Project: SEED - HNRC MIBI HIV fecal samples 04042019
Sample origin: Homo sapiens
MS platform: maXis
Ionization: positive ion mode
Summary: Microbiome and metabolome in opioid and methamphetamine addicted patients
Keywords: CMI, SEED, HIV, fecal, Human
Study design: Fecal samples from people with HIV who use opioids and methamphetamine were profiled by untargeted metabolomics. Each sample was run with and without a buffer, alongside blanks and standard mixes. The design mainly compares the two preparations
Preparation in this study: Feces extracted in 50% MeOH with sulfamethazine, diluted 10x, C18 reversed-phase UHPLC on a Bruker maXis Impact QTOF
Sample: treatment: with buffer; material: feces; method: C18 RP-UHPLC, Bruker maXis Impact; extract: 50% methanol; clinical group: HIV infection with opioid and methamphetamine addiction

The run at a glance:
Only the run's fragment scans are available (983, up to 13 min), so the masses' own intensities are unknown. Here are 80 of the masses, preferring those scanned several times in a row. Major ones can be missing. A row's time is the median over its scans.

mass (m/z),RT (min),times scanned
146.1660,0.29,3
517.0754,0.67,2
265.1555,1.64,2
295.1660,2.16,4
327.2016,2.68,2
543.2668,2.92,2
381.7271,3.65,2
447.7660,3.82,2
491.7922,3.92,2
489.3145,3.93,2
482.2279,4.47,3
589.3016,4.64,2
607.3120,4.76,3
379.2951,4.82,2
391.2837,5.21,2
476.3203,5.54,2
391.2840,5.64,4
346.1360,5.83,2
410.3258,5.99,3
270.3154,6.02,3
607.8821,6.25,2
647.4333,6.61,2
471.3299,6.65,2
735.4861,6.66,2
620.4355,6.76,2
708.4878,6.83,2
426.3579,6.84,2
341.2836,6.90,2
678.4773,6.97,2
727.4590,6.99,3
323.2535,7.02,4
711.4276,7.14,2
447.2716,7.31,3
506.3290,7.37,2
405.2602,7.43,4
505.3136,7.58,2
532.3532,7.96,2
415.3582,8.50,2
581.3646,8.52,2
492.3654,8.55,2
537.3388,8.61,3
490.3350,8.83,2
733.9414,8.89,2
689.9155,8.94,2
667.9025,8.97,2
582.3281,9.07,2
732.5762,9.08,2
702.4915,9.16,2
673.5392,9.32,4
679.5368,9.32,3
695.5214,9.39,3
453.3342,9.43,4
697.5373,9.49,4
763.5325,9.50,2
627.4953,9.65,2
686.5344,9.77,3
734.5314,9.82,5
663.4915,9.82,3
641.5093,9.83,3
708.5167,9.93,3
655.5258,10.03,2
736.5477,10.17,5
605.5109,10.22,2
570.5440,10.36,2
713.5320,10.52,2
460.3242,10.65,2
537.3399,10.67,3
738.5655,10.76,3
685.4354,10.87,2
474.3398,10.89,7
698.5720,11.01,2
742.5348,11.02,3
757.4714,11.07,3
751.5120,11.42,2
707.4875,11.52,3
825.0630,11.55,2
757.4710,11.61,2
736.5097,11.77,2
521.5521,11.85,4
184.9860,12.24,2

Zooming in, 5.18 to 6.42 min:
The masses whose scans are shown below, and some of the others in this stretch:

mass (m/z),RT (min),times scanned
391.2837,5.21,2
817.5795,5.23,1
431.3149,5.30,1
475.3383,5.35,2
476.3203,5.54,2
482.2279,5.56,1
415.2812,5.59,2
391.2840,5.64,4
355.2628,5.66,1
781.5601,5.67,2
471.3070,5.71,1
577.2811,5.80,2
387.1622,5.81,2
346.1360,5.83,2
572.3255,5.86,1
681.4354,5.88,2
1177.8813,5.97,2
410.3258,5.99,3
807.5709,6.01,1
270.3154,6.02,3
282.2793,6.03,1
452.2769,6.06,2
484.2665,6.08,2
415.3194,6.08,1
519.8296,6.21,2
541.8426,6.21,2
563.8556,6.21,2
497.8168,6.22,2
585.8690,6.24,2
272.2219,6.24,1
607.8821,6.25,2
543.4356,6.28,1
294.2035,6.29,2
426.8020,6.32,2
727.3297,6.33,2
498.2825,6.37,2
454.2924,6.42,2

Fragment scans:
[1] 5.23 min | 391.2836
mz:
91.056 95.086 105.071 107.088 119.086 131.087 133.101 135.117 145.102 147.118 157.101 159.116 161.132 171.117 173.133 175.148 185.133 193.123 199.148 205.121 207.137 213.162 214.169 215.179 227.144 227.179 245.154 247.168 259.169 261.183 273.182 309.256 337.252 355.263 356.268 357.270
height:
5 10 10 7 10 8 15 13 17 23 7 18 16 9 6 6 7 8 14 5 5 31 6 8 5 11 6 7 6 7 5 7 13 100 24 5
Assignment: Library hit: cholic acid; C24H40O5; [M+H-H2O]+; CC(CCC(=O)O)C1CCC2C3C(O)CC4CC(O)CCC4(C)C3CC(O)C12C. Ambiguous: CC(CCC(=O)O)C1CCC2(O)C3C(O)CC4CC(O)CCC4(C)C3CCC12C fits too. Belongs to Lipids and lipid-like molecules > Steroids and steroid derivatives.
Peaks:
  m/z 95.086 C7H11+
  m/z 105.071 C8H9+
  m/z 119.086 C9H11+
  m/z 131.087 C10H11+
  m/z 133.101 C10H13+
  m/z 135.117 C10H15+
  m/z 145.102 C11H13+
  m/z 147.118 C11H15+
  m/z 157.101 C12H13+
  m/z 159.116 C12H15+
  m/z 161.132 C12H17+
  m/z 171.117 C13H15+
  m/z 173.133 C13H17+
  m/z 175.148 C13H19+
  m/z 185.133 C14H17+
  m/z 193.123 C12H17O2+
  m/z 215.179 C16H23+
  m/z 245.154 C16H21O2+
  m/z 259.169 C17H23O2+
  m/z 355.263 C24H35O2+

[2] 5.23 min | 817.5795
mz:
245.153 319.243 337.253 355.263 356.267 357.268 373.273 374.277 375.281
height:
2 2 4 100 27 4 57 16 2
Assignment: Elutes with scan 1, and the two masses fit one molecule, C24H40O5, as [M+H-H2O]+ there and [2M+H]+ here. That would make the ion C48H81O10+.
Peaks:
  m/z 337.253 C24H33O+
  m/z 355.263 C24H35O2+
  m/z 373.273 C24H37O3+

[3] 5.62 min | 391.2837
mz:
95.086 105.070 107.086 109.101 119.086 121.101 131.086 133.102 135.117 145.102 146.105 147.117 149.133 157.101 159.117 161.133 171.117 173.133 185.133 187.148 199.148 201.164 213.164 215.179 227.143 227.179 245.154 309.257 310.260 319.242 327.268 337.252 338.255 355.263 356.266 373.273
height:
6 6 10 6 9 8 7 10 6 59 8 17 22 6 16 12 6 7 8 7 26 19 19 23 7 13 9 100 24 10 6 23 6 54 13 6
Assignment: [M+H]+ of 12-Ketolithocholic acid (C24H38O4); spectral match. CC(CCC(=O)O)C1CCC2C3CCC4CC(O)CCC4(C)C3CC(=O)C12C. (Lipids and lipid-like molecules > Steroids and steroid derivatives).
Peaks:
  m/z 95.086 C7H11+
  m/z 105.070 C8H9+
  m/z 107.086 C8H11+
  m/z 109.101 C8H13+
  m/z 119.086 C9H11+
  m/z 121.101 C9H13+
  m/z 131.086 C10H11+
  m/z 133.102 C10H13+
  m/z 135.117 C10H15+
  m/z 145.102 C11H13+
  m/z 147.117 C11H15+
  m/z 149.133 C11H17+
  m/z 157.101 C12H13+
  m/z 159.117 C12H15+
  m/z 161.133 C12H17+
  m/z 171.117 C13H15+
  m/z 173.133 C13H17+
  m/z 185.133 C14H17+
  m/z 187.148 C14H19+
  m/z 199.148 C15H19+
  m/z 201.164 C15H21+
  m/z 213.164 C16H21+
  m/z 215.179 C16H23+
  m/z 227.179 C17H23+
  m/z 245.154 C16H21O2+
  m/z 309.257 C23H33+
  m/z 319.242 C24H31+
  m/z 327.268 C23H35O+
  m/z 355.263 C24H35O2+

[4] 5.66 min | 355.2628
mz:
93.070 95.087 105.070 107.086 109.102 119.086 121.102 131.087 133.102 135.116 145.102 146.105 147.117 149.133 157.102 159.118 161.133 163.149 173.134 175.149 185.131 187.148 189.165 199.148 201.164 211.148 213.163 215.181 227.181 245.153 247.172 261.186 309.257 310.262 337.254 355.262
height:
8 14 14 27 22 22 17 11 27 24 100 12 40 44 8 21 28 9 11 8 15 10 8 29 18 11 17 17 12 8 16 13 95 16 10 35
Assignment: Comes out with scan 3, and together they fit one molecule, C24H38O4, as [M+H]+ there and [M+H-2H2O]+ here. So this ion is probably C24H35O2+.
Peaks:
  m/z 93.070 C7H9+
  m/z 95.087 C7H11+
  m/z 105.070 C8H9+
  m/z 107.086 C8H11+
  m/z 109.102 C8H13+
  m/z 119.086 C9H11+
  m/z 121.102 C9H13+
  m/z 131.087 C10H11+
  m/z 133.102 C10H13+
  m/z 135.116 C10H15+
  m/z 145.102 C11H13+
  m/z 147.117 C11H15+
  m/z 149.133 C11H17+
  m/z 157.102 C12H13+
  m/z 159.118 C12H15+
  m/z 161.133 C12H17+
  m/z 163.149 C12H19+
  m/z 175.149 C13H19+
  m/z 189.165 C14H21+
  m/z 199.148 C15H19+
  m/z 201.164 C15H21+
  m/z 215.181 C16H23+
  m/z 227.181 C17H23+
  m/z 261.186 C17H25O2+
  m/z 337.254 C24H33O+
  m/z 355.262 precursor

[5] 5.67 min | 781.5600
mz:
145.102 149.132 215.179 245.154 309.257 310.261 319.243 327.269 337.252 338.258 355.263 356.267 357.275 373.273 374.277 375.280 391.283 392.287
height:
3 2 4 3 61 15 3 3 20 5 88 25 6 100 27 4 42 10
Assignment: Comes out with scan 3, and the two masses fit one molecule, C24H38O4, as [M+H]+ there and [2M+H]+ here. That would make the ion C48H77O8+.
Peaks:
  m/z 309.257 C23H33+
  m/z 337.252 C24H33O+
  m/z 355.263 C24H35O2+
  m/z 373.273 C24H37O3+

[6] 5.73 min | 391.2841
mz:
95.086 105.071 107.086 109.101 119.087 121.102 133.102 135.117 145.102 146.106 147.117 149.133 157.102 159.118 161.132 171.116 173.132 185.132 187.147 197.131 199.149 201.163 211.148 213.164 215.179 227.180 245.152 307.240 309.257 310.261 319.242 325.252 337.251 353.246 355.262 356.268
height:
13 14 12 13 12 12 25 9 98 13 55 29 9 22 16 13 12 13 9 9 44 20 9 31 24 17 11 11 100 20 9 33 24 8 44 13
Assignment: Level 2: 12-Ketolithocholic acid | C24H38O4 | [M+H]+ | C1(=O)CC2C(CCC3CC(O)CCC32C)C2CCC(C(C)CCC(=O)O)C12C. Class: Lipids and lipid-like molecules > Steroids and steroid derivatives.
Peaks:
  m/z 95.086 C7H11+
  m/z 105.071 C8H9+
  m/z 107.086 C8H11+
  m/z 109.101 C8H13+
  m/z 119.087 C9H11+
  m/z 121.102 C9H13+
  m/z 133.102 C10H13+
  m/z 135.117 C10H15+
  m/z 145.102 C11H13+
  m/z 147.117 C11H15+
  m/z 149.133 C11H17+
  m/z 157.102 C12H13+
  m/z 159.118 C12H15+
  m/z 185.132 C14H17+
  m/z 199.149 C15H19+
  m/z 201.163 C15H21+
  m/z 213.164 C16H21+
  m/z 227.180 C17H23+
  m/z 319.242 C24H31+

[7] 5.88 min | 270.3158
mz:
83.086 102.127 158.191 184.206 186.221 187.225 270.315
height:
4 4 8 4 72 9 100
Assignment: Ion formula C18H40N+; adduct and structure open. (p = 1.00). Likely class: Organonitrogen compounds.
Peaks:
  m/z 83.086 C6H11+
  m/z 102.127 C6H16N+
  m/z 158.191 C10H24N+
  m/z 184.206 C12H26N+
  m/z 186.221 C12H28N+
  m/z 270.315 precursor

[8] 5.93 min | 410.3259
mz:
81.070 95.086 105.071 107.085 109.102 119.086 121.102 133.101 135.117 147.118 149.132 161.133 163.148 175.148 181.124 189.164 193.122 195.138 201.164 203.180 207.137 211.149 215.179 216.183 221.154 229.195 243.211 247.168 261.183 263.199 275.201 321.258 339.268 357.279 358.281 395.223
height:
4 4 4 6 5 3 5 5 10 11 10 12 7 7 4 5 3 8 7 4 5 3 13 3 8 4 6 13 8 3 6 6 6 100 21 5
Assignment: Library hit: Deoxycholic acid; C24H40O4; [M+NH4]+; CC(CCC(=O)O)C1CCC2C3CCC4CC(O)CCC4(C)C3CC(O)C12C. Alternative with the same formula: ChenoDeoxyCholic acid (CC(CCC(=O)O)C1CCC2C3C(O)CC4CC(O)CCC4(C)C3CCC12C). Belongs to Steroids and steroid derivatives.
Peaks:
  m/z 81.070 C6H9+
  m/z 95.086 C7H11+
  m/z 105.071 C8H9+
  m/z 107.085 C8H11+
  m/z 109.102 C8H13+
  m/z 119.086 C9H11+
  m/z 121.102 C9H13+
  m/z 133.101 C10H13+
  m/z 135.117 C10H15+
  m/z 147.118 C11H15+
  m/z 149.132 C11H17+
  m/z 161.133 C12H17+
  m/z 163.148 C12H19+
  m/z 175.148 C13H19+
  m/z 189.164 C14H21+
  m/z 195.138 C12H19O2+
  m/z 201.164 C15H21+
  m/z 221.154 C14H21O2+
  m/z 321.258 C24H33+
  m/z 339.268 C24H35O+
  m/z 357.279 C24H37O2+

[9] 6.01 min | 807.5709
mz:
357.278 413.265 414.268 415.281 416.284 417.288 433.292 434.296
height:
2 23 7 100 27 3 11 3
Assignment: Comes out with scan 8, and the two masses fit one molecule, C24H40O4, as [M+NH4]+ there and [2M+Na]+ here. So this ion is probably C48H80NaO8+.
Peaks:
  m/z 415.281 C24H40NaO4+

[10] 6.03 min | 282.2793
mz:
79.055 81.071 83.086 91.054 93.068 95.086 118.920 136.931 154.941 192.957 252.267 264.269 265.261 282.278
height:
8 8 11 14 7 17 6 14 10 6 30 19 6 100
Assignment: Neutral losses: H2O to 264.269. Low-mass fragments fit 95.086 C7H11+, 83.086 C6H11+, 81.071 C6H9+, 79.055 C6H7+. No confident formula. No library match.

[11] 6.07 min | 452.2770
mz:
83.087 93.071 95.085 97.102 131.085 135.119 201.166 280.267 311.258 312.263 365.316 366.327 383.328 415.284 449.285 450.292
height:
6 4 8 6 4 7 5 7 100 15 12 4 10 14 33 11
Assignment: Level 3: LPE 16:1 | C21H42NO7P | [M+H]+.
Peaks:
  m/z 83.087 C6H11+
  m/z 93.071 C7H9+
  m/z 95.085 C7H11+
  m/z 97.102 C7H13+
  m/z 311.258 C19H35O3+

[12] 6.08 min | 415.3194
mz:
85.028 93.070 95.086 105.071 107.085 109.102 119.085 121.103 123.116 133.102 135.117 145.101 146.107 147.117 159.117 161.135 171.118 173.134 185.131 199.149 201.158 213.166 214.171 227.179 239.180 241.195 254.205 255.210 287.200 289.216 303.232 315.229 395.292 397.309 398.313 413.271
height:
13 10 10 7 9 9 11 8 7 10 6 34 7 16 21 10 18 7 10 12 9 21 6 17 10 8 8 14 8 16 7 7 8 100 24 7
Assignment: [M+H-2H2O]+, C27H46O5, C1C(O)CCC2(C)C1CC(O)C1C2CC(O)C2(C)C(C(C)CCCC(C)C(=O)O)CCC12, trihydroxycholestanoic acid [level 2]. (Lipids and lipid-like molecules / Steroids and steroid derivatives).
Peaks:
  m/z 95.086 C7H11+
  m/z 105.071 C8H9+
  m/z 107.085 C8H11+
  m/z 109.102 C8H13+
  m/z 123.116 C9H15+
  m/z 133.102 C10H13+
  m/z 135.117 C10H15+
  m/z 145.101 C11H13+
  m/z 147.117 C11H15+
  m/z 159.117 C12H15+
  m/z 171.118 C13H15+
  m/z 173.134 C13H17+
  m/z 199.149 C15H19+
  m/z 213.166 C16H21+
  m/z 239.180 C18H23+
  m/z 241.195 C18H25+
  m/z 287.200 C19H27O2+
  m/z 289.216 C19H29O2+
  m/z 303.232 C20H31O2+

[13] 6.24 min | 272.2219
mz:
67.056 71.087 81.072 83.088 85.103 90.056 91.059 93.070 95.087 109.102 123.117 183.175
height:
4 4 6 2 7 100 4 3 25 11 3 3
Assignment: Ion formula C15H30NO3+; adduct and structure open. (p = 1.00). Likely class: Carboxylic acids and derivatives.
Peaks:
  m/z 90.056 C3H8NO2+
  m/z 95.087 C7H11+
  m/z 109.102 C8H13+

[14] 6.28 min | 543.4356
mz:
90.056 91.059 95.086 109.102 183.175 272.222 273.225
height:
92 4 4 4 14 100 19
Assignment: Ion formula C30H59N2O6+; adduct and structure open. (p = 0.99). Likely class: Carboxylic acids and derivatives.
Peaks:
  m/z 90.056 C3H8NO2+
  m/z 183.175 C12H23O+
  m/z 272.222 C15H30NO3+

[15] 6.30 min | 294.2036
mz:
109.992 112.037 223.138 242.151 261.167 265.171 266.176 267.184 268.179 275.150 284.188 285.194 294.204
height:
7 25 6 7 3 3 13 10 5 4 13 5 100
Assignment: [M+Na]+ of C15H29NO3; probably N-Dodecanoyl-N-methylglycine, CCCCCCCCCCCC(=O)N(C)CC(=O)O or a near isomer.

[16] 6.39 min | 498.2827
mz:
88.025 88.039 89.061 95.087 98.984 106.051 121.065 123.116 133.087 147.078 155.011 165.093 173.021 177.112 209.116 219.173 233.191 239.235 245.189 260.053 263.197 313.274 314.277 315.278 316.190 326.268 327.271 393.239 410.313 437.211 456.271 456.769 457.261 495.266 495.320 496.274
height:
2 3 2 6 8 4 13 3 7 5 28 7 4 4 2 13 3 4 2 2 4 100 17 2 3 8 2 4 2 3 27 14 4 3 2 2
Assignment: Ion formula C22H45NO9P+; adduct and structure open. (p = 0.99). Likely class: Glycerophospholipids.
Peaks:
  m/z 98.984 H4O4P+
  m/z 121.065 C8H9O+
  m/z 133.087 C6H13O3+
  m/z 155.011 C3H8O5P+
  m/z 173.021 C3H10O6P+
  m/z 313.274 C19H37O3+
  m/z 393.239 C19H38O6P+

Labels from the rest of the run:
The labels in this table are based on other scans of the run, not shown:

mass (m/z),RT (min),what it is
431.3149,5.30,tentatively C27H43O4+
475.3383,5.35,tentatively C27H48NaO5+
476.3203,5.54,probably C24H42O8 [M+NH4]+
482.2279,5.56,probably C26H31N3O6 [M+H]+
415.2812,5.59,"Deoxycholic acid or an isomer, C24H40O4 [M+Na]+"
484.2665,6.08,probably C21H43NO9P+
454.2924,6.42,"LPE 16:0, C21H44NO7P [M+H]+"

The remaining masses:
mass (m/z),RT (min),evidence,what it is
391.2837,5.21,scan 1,"putatively cholic acid or an isomer, C24H40O5 [M+H-H2O]+"
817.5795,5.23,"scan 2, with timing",probably [2M+H]+ of the molecule that gives 391.2837 (putatively cholic acid or an isomer)
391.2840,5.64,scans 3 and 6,"putatively 12-Ketolithocholic acid, C24H38O4 [M+H]+"
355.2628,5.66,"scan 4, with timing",probably [M+H-2H2O]+ of the molecule that gives 391.2840 (putatively 12-Ketolithocholic acid)
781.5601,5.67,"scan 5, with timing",probably [2M+H]+ of the molecule that gives 391.2840 (putatively 12-Ketolithocholic acid)
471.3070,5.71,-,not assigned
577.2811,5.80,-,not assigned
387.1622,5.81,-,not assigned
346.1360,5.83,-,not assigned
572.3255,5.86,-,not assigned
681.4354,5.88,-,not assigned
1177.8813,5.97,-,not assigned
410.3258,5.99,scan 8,"putatively Deoxycholic acid or an isomer, C24H40O4 [M+NH4]+"
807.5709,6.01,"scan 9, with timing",probably [2M+Na]+ of the molecule that gives 410.3258 (putatively Deoxycholic acid or an isomer)
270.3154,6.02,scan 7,C18H40N+
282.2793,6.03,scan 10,not assigned
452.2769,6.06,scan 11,"LPE 16:1, C21H42NO7P [M+H]+"
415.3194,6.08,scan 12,"putatively trihydroxycholestanoic acid, C27H46O5 [M+H-2H2O]+"
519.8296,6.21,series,"probably a PEG-type polymer or detergent, in a series 44.026 Da apart in neutral mass"
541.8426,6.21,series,"probably a PEG-type polymer or detergent, in a series 44.026 Da apart in neutral mass"
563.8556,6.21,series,"probably a PEG-type polymer or detergent, in a series 44.026 Da apart in neutral mass"
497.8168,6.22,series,"probably a PEG-type polymer or detergent, in a series 44.026 Da apart in neutral mass"
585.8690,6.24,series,"probably a PEG-type polymer or detergent, in a series 44.026 Da apart in neutral mass"
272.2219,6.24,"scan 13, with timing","probably [M+H]+ of the molecule that gives 294.2035 (likely N-Dodecanoyl-N-methylglycine or an isomer), usually a lab contaminant"
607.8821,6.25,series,"probably a PEG-type polymer or detergent, in a series 44.026 Da apart in neutral mass"
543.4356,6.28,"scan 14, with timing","probably [2M+H]+ of the molecule that gives 294.2035 (likely N-Dodecanoyl-N-methylglycine or an isomer), usually a lab contaminant"
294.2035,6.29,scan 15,"likely N-Dodecanoyl-N-methylglycine or an isomer, C15H29NO3 [M+Na]+, usually a lab contaminant"
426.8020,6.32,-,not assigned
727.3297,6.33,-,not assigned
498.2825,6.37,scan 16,C22H45NO9P+

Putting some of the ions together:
- At 5.21 min, 2 masses probably come from one molecule, putatively cholic acid or an isomer (C24H40O5): 391.2837 [M+H-H2O]+ and 817.5795 [2M+H]+.
- At 5.64 min, 3 masses probably come from one molecule, putatively 12-Ketolithocholic acid (C24H38O4): 391.2840 [M+H]+, 355.2628 [M+H-2H2O]+ and 781.5601 [2M+H]+.
- At 5.99 min, 2 masses probably come from one molecule, putatively Deoxycholic acid or an isomer (C24H40O4): 410.3258 [M+NH4]+ and 807.5709 [2M+Na]+.
- At 6.29 min, 3 masses probably come from one molecule, likely N-Dodecanoyl-N-methylglycine or an isomer (C15H29NO3), usually a lab contaminant: 294.2035 [M+Na]+, 272.2219 [M+H]+ and 543.4356 [2M+H]+.